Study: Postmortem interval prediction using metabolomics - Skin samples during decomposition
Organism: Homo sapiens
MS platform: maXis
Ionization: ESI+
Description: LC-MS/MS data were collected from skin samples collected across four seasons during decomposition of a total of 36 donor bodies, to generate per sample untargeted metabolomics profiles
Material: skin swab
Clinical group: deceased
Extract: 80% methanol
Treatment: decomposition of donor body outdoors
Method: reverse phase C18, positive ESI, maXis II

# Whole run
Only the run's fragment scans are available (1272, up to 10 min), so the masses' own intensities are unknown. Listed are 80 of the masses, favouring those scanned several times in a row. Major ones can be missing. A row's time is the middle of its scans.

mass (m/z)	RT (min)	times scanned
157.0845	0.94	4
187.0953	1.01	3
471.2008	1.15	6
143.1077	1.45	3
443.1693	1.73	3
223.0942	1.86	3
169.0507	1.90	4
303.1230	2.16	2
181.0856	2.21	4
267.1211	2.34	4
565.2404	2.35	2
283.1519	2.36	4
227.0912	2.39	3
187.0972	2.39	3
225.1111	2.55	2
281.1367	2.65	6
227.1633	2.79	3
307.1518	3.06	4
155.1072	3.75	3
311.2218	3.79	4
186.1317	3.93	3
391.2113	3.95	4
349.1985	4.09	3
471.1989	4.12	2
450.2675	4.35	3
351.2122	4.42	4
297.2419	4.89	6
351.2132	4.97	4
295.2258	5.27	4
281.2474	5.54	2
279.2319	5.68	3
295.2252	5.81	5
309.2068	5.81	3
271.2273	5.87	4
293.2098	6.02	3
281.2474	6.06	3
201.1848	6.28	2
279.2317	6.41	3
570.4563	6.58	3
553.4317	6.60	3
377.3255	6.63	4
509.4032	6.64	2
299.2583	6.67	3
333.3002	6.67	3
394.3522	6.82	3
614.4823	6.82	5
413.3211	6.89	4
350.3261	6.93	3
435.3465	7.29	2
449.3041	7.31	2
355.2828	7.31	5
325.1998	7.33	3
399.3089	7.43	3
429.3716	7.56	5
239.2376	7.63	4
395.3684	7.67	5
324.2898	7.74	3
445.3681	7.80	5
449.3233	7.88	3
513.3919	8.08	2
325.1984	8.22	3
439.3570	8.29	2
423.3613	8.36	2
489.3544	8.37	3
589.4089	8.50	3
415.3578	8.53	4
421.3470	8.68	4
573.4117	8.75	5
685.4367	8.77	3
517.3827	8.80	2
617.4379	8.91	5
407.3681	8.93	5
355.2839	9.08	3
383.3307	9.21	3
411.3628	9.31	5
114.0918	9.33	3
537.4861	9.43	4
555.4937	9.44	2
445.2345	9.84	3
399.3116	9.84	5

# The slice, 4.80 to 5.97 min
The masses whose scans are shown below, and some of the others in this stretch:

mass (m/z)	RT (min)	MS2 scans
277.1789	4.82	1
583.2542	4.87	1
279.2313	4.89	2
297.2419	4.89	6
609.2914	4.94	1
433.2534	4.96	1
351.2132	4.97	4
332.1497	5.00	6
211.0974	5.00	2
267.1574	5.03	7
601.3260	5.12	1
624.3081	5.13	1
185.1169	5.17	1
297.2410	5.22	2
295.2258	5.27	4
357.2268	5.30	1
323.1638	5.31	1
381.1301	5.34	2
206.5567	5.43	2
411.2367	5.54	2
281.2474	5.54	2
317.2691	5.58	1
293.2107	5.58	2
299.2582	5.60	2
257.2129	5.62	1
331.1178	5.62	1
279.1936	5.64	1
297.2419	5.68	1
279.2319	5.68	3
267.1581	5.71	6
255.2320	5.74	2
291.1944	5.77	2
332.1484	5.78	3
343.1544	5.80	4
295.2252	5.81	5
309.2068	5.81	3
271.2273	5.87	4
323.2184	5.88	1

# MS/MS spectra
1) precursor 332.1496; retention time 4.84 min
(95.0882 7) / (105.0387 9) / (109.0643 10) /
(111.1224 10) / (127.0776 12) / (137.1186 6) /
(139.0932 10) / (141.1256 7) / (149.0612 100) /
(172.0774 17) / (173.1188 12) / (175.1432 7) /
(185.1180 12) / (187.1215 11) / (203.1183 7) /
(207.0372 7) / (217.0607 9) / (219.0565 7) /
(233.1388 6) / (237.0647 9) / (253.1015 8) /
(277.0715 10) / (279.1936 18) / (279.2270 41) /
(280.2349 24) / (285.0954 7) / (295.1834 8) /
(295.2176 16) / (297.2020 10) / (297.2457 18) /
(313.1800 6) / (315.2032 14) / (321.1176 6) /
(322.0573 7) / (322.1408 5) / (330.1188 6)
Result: Tentative composition C18H22NO5+. This scan alone may not settle the call.

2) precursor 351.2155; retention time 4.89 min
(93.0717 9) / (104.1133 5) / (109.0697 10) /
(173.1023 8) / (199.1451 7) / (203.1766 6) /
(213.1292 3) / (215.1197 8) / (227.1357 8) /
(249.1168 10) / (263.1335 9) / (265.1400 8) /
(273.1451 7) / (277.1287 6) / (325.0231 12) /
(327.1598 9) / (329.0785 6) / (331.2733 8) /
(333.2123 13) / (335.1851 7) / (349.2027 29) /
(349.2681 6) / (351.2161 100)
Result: Tentative composition C20H31O5+. This scan alone may not settle the call.

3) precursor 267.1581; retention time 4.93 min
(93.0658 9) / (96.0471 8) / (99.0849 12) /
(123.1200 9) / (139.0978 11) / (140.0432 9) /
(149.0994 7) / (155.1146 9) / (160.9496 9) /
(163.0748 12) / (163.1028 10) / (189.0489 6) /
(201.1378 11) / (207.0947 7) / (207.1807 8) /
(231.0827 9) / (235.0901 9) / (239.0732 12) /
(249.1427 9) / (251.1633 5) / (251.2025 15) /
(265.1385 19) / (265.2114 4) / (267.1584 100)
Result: Tentative composition C15H23O4+. This scan alone may not settle the call.

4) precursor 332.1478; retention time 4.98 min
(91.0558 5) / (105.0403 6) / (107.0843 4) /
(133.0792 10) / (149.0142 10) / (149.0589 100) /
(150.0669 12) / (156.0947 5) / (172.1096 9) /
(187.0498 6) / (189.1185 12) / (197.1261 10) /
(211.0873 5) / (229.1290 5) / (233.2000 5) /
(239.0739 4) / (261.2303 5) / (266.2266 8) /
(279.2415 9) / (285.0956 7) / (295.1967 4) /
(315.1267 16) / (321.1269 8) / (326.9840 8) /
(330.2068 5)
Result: Tentative composition C18H22NO5+.
Assigned peaks: 149.0589 C9H9O2+; 107.0843 C8H11+; 91.0558 C7H7+

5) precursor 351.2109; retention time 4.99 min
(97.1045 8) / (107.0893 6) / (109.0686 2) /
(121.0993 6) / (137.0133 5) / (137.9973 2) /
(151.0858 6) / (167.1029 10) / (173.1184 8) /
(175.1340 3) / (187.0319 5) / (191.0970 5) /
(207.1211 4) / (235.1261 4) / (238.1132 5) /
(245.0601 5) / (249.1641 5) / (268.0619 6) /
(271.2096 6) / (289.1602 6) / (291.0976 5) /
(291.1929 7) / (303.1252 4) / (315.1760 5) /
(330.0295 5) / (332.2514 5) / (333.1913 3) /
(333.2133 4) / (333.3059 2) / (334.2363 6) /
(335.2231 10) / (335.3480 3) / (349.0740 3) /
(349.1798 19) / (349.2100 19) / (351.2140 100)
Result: Tentative composition C18H32NaO5+. Another ion of the same compound would help confirm this.

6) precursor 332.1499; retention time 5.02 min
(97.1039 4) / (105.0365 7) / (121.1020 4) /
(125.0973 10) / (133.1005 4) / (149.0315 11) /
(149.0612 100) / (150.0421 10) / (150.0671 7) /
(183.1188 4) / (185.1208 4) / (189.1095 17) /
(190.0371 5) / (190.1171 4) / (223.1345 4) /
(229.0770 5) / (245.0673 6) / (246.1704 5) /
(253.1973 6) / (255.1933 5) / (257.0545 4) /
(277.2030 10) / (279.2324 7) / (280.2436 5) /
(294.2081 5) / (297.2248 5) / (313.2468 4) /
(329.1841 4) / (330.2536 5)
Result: Tentative composition C18H22NO5+.
Assigned peaks: 223.1345 C13H19O3+; 183.1188 C14H15+; 149.0612 C9H9O2+; 133.1005 C10H13+; 125.0973 C8H13O+; 121.1020 C9H13+

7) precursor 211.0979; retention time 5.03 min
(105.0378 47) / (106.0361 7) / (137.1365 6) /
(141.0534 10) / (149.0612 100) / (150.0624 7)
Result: Likely 2-(2-Hydroxyethoxy)ethyl benzoate, O=C(OCCOCCO)c1ccccc1 (C11H14O4, [M+H]+). This scan alone may not settle the call.
Possible structures for C11H14O4 [M+H]+ (probability): 2-(2-Hydroxyethoxy)ethyl benzoate, O=C(OCCOCCO)c1ccccc1 0.76; none of these 0.24
Assigned peaks: 149.0612 C9H9O2+ (*CCOC(=O)c1ccccc1); 141.0534 C7H9O3+ (loss of C4H6O)

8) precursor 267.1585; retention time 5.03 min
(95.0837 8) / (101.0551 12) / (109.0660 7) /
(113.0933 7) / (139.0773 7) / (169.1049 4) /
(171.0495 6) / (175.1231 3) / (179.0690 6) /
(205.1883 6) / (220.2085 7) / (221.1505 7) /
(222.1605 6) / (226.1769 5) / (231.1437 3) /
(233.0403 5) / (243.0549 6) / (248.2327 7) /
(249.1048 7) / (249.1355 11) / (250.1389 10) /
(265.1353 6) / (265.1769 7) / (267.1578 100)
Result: Tentative composition C15H23O4+. This scan alone may not settle the call.

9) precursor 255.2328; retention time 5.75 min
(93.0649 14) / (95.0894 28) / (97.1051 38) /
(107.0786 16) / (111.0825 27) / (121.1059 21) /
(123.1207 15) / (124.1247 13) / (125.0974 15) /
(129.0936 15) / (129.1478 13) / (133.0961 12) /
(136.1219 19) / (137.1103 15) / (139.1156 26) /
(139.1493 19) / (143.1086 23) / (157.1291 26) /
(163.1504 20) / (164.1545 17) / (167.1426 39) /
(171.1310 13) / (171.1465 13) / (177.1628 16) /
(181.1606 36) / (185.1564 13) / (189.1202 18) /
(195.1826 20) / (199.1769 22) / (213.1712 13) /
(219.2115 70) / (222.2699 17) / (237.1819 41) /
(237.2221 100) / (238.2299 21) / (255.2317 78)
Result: Tentative composition C16H31O2+. Much of the strong signal is not assigned to this ion.

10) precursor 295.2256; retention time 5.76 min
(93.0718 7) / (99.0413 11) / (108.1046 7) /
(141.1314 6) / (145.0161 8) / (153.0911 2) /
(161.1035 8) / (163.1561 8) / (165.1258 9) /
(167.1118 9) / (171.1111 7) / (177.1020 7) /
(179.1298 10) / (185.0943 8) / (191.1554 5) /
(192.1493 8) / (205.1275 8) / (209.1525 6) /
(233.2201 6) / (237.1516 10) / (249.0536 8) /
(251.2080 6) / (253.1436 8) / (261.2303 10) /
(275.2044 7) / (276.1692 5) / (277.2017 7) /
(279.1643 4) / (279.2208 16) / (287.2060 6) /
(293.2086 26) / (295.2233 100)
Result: Tentative composition C18H31O3+. This scan alone may not settle the call.

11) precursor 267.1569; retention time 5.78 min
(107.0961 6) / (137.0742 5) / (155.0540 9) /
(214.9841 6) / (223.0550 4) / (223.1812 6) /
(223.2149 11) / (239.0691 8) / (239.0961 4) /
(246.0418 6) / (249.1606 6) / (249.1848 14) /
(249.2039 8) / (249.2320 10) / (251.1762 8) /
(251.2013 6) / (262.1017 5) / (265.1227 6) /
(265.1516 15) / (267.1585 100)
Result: Tentative composition C15H23O4+. This scan alone may not settle the call.

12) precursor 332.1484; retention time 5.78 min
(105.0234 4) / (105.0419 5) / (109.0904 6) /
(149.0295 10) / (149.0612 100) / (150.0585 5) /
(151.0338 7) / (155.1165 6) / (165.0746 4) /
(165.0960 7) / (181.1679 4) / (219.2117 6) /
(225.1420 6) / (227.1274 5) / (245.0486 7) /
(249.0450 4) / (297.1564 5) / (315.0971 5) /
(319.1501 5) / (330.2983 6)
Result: The ion is C18H22NO5+. This scan alone may not settle the call.
Assigned peaks: 227.1274 C12H19O4+; 165.0746 C6H13O5+; 149.0612 C9H9O2+

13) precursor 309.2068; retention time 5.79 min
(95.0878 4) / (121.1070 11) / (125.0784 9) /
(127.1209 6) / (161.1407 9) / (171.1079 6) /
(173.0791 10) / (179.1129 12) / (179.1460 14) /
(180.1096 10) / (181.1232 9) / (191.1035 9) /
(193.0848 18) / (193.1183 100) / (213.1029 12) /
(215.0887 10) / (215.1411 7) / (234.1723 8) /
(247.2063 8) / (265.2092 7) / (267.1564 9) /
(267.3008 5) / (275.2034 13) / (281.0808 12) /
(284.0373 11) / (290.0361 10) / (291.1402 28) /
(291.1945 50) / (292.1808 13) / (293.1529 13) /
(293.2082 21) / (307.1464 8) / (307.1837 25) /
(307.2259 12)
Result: Tentative composition C18H29O4+. This scan alone may not settle the call. Much of the strong signal is not assigned to this ion.

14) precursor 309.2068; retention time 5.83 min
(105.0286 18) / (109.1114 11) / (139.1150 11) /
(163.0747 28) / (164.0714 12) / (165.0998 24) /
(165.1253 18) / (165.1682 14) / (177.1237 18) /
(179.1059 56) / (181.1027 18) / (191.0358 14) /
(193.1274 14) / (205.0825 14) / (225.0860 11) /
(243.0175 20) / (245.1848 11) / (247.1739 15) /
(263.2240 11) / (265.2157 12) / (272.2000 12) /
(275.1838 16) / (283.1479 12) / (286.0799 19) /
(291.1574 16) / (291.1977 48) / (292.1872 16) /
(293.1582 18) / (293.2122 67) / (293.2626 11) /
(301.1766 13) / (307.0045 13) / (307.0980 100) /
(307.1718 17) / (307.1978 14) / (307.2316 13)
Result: Tentative composition C18H29O4+. This scan alone may not settle the call. Much of the strong signal is not assigned to this ion.

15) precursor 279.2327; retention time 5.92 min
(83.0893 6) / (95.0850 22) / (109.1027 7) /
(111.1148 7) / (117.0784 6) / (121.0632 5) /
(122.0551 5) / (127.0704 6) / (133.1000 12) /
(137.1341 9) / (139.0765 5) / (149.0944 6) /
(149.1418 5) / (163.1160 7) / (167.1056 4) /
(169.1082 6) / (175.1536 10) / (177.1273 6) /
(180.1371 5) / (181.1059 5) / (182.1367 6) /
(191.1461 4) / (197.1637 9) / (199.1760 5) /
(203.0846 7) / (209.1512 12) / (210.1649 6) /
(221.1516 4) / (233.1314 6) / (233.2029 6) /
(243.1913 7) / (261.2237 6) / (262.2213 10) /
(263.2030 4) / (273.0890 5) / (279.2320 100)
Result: Tentative composition C18H31O2+.

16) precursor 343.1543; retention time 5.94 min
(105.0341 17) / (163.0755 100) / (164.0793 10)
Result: Tentatively Di(propylene glycol) dibenzoate, CC(COCC(C)OC(=O)c1ccccc1)OC(=O)c1ccccc1 (C20H22O5, [M+H]+).
Possible structures for C20H22O5 [M+H]+ (probability): Di(propylene glycol) dibenzoate, CC(COCC(C)OC(=O)c1ccccc1)OC(=O)c1ccccc1 0.61; 2-(2-benzoyloxypropoxy)propyl benzoate, CC(COC(=O)c1ccccc1)OCC(C)OC(=O)c1ccccc1 0.11; 3-(3-benzoyloxypropoxy)propyl benzoate, O=C(OCCCOCCCOC(=O)c1ccccc1)c1ccccc1 0.10; 2-(1-benzoyloxypropan-2-yloxy)propyl benzoate, CC(COC(=O)c1ccccc1)OC(C)COC(=O)c1ccccc1 0.09; none of these 0.09
Assigned peaks: 163.0755 C10H11O2+; 105.0341 C7H5O+

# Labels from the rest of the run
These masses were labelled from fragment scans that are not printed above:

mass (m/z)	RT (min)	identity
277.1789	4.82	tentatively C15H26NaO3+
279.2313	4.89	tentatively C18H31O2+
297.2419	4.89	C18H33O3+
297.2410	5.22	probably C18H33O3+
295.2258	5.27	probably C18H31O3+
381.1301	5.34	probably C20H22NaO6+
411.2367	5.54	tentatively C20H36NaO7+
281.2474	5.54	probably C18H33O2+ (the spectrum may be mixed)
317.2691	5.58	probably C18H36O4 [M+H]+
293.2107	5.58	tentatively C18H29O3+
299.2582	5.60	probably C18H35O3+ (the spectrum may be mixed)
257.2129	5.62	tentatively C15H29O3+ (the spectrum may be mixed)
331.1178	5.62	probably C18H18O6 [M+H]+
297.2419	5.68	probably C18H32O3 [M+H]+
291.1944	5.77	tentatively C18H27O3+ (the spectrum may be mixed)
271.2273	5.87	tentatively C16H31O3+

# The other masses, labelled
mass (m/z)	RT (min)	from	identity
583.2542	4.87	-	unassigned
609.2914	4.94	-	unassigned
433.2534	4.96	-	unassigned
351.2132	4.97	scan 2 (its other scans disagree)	tentatively C20H31O5+
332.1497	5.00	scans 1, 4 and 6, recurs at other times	tentatively C18H22NO5+ (perhaps background, or a peak's tail)
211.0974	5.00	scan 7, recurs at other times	likely 2-(2-Hydroxyethoxy)ethyl benzoate, C11H14O4 [M+H]+, usually a lab contaminant (perhaps background, or a peak's tail)
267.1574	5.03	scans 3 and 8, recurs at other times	tentatively C15H23O4+ (perhaps background, or a peak's tail)
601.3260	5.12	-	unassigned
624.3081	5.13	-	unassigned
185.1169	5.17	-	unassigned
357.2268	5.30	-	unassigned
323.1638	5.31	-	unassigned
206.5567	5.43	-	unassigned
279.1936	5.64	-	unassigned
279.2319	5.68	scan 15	tentatively C18H31O2+
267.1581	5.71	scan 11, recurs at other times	tentatively C15H23O4+ (perhaps background, or a peak's tail)
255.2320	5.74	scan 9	tentatively C16H31O2+ (the spectrum may be mixed)
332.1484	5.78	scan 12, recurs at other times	probably C18H22NO5+ (perhaps background, or a peak's tail)
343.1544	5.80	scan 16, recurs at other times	tentatively Di(propylene glycol) dibenzoate, C20H22O5 [M+H]+, usually a lab contaminant (perhaps background, or a peak's tail)
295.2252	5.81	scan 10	tentatively C18H31O3+
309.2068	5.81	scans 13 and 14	tentatively C18H29O4+ (the spectrum may be mixed)
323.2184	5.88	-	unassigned